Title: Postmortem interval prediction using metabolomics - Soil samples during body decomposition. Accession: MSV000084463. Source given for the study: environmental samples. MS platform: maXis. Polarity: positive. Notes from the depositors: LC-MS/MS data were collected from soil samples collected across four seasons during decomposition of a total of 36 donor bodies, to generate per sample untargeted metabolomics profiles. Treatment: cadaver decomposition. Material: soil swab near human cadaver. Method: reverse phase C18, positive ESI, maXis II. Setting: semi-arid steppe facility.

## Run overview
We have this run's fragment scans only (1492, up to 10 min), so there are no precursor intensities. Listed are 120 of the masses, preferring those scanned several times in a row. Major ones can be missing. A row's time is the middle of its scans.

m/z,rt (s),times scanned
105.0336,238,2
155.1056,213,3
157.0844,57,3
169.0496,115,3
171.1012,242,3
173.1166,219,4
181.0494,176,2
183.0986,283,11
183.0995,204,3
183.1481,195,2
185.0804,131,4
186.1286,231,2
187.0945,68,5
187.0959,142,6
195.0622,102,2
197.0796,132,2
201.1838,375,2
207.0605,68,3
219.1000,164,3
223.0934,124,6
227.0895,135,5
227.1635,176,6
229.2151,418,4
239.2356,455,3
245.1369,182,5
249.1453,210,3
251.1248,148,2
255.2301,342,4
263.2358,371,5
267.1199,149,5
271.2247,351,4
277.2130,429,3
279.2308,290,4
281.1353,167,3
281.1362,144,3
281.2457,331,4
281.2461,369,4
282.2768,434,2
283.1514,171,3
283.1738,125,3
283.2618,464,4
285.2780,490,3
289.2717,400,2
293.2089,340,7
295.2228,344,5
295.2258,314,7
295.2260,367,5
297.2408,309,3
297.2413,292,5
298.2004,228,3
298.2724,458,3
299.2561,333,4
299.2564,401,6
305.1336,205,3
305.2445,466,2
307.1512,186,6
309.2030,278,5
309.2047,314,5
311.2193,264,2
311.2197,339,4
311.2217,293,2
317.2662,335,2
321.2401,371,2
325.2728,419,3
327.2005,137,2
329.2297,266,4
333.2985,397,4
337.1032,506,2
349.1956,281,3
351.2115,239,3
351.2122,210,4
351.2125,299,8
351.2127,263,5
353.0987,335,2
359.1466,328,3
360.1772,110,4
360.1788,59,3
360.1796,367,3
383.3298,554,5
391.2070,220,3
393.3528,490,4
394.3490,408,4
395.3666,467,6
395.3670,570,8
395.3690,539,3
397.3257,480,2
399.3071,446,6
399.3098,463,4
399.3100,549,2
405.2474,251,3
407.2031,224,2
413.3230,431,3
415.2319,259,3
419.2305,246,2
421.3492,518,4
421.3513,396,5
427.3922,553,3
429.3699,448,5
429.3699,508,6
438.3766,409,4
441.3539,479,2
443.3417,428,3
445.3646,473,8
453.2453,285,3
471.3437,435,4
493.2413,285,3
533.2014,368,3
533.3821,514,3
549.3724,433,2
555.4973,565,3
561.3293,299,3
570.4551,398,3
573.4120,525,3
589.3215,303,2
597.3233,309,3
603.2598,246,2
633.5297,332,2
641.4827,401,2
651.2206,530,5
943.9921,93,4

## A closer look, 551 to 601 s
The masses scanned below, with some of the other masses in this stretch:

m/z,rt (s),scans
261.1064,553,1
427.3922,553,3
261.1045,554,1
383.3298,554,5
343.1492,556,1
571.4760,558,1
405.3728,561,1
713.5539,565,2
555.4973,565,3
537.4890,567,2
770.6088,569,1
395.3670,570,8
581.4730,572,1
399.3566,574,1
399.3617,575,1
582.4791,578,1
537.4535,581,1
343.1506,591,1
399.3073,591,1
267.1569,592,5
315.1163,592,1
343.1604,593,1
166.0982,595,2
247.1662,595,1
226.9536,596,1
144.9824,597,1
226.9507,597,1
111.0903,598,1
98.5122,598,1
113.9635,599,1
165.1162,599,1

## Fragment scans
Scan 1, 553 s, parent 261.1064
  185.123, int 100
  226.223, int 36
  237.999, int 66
Best ion formula, uncertain: C13H18NaO4+. Another ion of the same compound would help confirm this.

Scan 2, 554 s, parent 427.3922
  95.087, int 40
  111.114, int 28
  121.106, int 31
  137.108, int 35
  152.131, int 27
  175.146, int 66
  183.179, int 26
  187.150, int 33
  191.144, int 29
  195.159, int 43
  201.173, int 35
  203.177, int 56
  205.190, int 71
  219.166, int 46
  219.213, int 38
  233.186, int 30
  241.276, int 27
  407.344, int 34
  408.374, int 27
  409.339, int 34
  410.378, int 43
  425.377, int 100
Best ion formula, uncertain: C30H51O+. Some main peaks are unassigned, so the spectrum may be mixed.

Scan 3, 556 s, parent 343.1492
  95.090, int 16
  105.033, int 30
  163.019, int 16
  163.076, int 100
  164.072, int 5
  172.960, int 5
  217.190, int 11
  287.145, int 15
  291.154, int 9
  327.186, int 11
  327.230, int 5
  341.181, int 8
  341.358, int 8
Likely Di(propylene glycol) dibenzoate, CC(COCC(C)OC(=O)c1ccccc1)OC(=O)c1ccccc1 (C20H22O5, [M+H]+). A better scan would help confirm this.
Possible structures for C20H22O5 [M+H]+ (probability): Di(propylene glycol) dibenzoate, CC(COCC(C)OC(=O)c1ccccc1)OC(=O)c1ccccc1: 75%; 3-(3-benzoyloxypropoxy)propyl benzoate, O=C(OCCCOCCCOC(=O)c1ccccc1)c1ccccc1: 4%; 2-(2-benzoyloxypropoxy)propyl benzoate, CC(COC(=O)c1ccccc1)OCC(C)OC(=O)c1ccccc1: 3%; not listed: 18%
Peak assignments: 105.033 C7H5O+ benzoyl; 163.076 C10H11O2+ from *CC(C)OC(=O)c1ccccc1

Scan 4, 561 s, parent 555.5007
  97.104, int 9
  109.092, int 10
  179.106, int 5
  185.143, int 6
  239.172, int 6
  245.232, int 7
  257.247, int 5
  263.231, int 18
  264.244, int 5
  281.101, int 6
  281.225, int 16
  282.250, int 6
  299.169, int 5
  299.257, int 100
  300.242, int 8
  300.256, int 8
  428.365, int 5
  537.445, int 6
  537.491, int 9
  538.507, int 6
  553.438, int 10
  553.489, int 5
Best ion formula, uncertain: C34H67O5+.
Peak assignments: 179.106 C11H15O2+; 257.247 C16H33O2+; 281.225 C21H29+; 299.257 C18H35O3+; 537.491 C34H65O4+

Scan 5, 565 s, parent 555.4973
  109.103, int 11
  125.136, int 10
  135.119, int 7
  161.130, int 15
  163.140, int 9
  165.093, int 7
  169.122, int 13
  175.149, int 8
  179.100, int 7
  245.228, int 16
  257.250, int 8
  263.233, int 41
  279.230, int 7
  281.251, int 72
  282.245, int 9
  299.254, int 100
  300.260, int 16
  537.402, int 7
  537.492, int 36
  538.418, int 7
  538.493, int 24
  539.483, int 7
Best ion formula, uncertain: C34H67O5+.
Peak assignments: 109.103 C8H13+; 169.122 C10H17O2+; 175.149 C13H19+; 245.228 C18H29+; 257.250 C16H33O2+; 279.230 C18H31O2+; 281.251 C18H33O2+; 299.254 C18H35O3+; 537.492 C34H65O4+

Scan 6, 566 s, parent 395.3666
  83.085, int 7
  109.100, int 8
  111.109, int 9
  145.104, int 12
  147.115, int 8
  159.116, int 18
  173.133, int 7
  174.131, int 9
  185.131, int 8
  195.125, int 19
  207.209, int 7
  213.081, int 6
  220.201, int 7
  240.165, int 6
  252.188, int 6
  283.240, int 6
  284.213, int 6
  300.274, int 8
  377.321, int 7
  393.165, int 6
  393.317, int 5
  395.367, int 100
Best ion formula, uncertain: C29H47+. A better scan would help confirm this.

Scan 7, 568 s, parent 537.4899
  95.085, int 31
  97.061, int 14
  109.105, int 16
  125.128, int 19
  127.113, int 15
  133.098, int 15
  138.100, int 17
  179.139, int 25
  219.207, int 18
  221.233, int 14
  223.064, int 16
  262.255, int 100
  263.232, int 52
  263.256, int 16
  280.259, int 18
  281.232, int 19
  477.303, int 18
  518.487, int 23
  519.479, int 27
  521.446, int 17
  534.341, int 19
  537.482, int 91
Best ion formula, uncertain: C34H65O4+. Another ion of the same compound would help confirm this. Some main peaks are unassigned, so the spectrum may be mixed.

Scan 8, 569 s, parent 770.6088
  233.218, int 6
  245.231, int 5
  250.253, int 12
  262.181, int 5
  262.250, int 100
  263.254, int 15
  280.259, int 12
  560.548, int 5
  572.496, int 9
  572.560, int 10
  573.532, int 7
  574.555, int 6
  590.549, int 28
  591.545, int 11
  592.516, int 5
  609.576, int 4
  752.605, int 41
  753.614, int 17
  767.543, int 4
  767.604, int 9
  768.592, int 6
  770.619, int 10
The ion is C44H84NO9+.

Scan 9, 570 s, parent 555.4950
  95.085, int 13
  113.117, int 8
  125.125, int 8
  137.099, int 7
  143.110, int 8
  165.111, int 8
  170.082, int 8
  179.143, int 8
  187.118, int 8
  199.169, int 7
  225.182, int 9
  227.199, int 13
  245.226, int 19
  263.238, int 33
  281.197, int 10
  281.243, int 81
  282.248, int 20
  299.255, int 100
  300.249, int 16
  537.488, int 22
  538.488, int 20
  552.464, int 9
Best ion formula, uncertain: C34H67O5+.
Peak assignments: 95.085 C7H11+; 165.111 C7H17O4+; 179.143 C12H19O+; 199.169 C12H23O2+; 225.182 C14H25O2+; 227.199 C14H27O2+; 245.226 C18H29+; 263.238 C18H31O+; 299.255 C18H35O3+; 537.488 C34H65O4+

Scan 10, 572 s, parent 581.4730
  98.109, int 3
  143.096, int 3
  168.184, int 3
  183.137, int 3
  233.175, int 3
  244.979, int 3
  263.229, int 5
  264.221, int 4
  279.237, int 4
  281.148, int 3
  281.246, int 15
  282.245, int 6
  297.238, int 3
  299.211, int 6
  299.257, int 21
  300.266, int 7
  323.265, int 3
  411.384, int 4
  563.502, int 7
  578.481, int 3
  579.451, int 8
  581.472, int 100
Unassigned.

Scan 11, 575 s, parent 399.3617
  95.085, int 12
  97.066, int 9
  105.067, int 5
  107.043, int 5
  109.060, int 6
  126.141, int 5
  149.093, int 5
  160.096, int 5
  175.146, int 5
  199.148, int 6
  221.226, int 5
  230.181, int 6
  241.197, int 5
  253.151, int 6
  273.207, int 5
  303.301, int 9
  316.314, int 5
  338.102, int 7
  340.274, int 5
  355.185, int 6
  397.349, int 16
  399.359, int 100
Best ion formula, uncertain: C28H47O+.

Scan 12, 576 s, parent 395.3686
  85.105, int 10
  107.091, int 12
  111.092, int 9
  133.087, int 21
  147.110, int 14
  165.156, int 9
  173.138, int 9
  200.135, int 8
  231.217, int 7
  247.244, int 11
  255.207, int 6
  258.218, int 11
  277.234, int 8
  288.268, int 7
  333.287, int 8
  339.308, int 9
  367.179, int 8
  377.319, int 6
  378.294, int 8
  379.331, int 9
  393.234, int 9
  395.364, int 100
Precursor loses C4H8 to 339.308.

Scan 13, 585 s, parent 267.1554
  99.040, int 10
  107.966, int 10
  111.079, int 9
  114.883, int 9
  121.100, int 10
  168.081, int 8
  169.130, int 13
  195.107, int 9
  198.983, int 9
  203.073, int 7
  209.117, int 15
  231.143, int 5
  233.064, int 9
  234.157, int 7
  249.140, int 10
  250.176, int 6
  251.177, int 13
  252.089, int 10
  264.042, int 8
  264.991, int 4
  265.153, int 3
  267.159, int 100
Best ion formula, uncertain: C15H23O4+. A better scan would help confirm this.

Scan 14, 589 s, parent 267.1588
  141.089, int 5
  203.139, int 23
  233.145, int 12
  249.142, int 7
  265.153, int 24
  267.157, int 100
Best ion formula, uncertain: C15H23O4+. A better scan would help confirm this.

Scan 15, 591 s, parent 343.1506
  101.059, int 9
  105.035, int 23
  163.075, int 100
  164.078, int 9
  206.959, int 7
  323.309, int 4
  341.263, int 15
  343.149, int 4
[M+H]+ of C20H22O5; best candidate, uncertain: Di(propylene glycol) dibenzoate, CC(COCC(C)OC(=O)c1ccccc1)OC(=O)c1ccccc1.
Possible structures for C20H22O5 [M+H]+ (probability): Di(propylene glycol) dibenzoate, CC(COCC(C)OC(=O)c1ccccc1)OC(=O)c1ccccc1: 60%; 2-(2-benzoyloxypropoxy)propyl benzoate, CC(COC(=O)c1ccccc1)OCC(C)OC(=O)c1ccccc1: 11%; 3-(3-benzoyloxypropoxy)propyl benzoate, O=C(OCCCOCCCOC(=O)c1ccccc1)c1ccccc1: 10%; 2-(1-benzoyloxypropan-2-yloxy)propyl benzoate, CC(COC(=O)c1ccccc1)OC(C)COC(=O)c1ccccc1: 9%; not listed: 10%
Peak assignments: 101.059 C5H9O2+; 105.035 C7H5O+; 163.075 C10H11O2+

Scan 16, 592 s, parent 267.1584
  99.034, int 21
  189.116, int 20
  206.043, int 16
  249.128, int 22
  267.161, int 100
Best ion formula, uncertain: C15H23O4+. A better scan would help confirm this.

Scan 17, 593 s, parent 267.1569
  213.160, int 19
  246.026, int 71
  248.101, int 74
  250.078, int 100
Best ion formula, uncertain: C15H23O4+. A better scan would help confirm this.

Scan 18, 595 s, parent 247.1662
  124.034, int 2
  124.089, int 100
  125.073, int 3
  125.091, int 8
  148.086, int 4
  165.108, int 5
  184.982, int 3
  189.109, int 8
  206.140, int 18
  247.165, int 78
Best ion formula, uncertain: C12H19N6+. A better scan would help confirm this. Some main peaks are unassigned, so the spectrum may be mixed.

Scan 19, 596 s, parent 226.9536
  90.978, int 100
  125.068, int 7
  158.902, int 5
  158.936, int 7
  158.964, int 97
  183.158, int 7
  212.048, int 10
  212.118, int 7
Reads as salt cluster ion. A better scan would help confirm this.

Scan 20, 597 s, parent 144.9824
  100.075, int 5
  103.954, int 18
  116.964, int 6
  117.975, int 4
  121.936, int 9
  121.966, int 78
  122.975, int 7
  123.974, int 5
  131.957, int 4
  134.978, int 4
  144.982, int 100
Best ion formula, uncertain: C5H2N2NaS+. A better scan would help confirm this.

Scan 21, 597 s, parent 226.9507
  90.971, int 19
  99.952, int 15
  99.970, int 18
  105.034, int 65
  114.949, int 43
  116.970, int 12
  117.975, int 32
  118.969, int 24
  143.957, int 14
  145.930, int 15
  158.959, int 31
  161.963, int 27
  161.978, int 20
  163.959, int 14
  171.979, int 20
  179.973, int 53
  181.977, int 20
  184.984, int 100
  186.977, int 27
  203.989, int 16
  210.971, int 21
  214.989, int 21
Reads as salt cluster ion. A better scan would help confirm this.

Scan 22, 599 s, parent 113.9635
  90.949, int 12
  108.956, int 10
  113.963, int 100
Likely iron adduct ion: FeC2H4NO+. A better scan would help confirm this.

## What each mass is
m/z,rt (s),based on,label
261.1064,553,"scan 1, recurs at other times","tentatively C13H18NaO4+ (perhaps background, or a peak's tail)"
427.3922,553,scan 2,tentatively C30H51O+ (the spectrum may be mixed)
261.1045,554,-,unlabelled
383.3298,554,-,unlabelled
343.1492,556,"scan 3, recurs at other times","likely Di(propylene glycol) dibenzoate, C20H22O5 [M+H]+, usually a lab contaminant (perhaps background, or a peak's tail)"
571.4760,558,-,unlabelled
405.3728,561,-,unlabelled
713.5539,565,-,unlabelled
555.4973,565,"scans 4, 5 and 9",tentatively C34H67O5+
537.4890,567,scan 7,tentatively C34H65O4+ (the spectrum may be mixed)
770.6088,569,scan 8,probably C44H84NO9+
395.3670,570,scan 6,tentatively C29H47+
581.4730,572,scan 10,unlabelled
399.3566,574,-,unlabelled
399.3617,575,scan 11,tentatively C28H47O+
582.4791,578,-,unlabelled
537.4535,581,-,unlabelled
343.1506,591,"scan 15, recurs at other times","tentatively Di(propylene glycol) dibenzoate, C20H22O5 [M+H]+, usually a lab contaminant (perhaps background, or a peak's tail)"
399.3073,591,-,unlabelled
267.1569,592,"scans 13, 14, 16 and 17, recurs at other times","tentatively C15H23O4+ (perhaps background, or a peak's tail)"
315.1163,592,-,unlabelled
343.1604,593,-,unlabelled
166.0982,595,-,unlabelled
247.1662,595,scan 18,tentatively C12H19N6+ (the spectrum may be mixed)
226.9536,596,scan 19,probably a salt cluster ion
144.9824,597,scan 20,tentatively C5H2N2NaS+
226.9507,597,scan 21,probably a salt cluster ion
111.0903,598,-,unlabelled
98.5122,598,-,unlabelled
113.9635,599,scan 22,probably an iron adduct ion
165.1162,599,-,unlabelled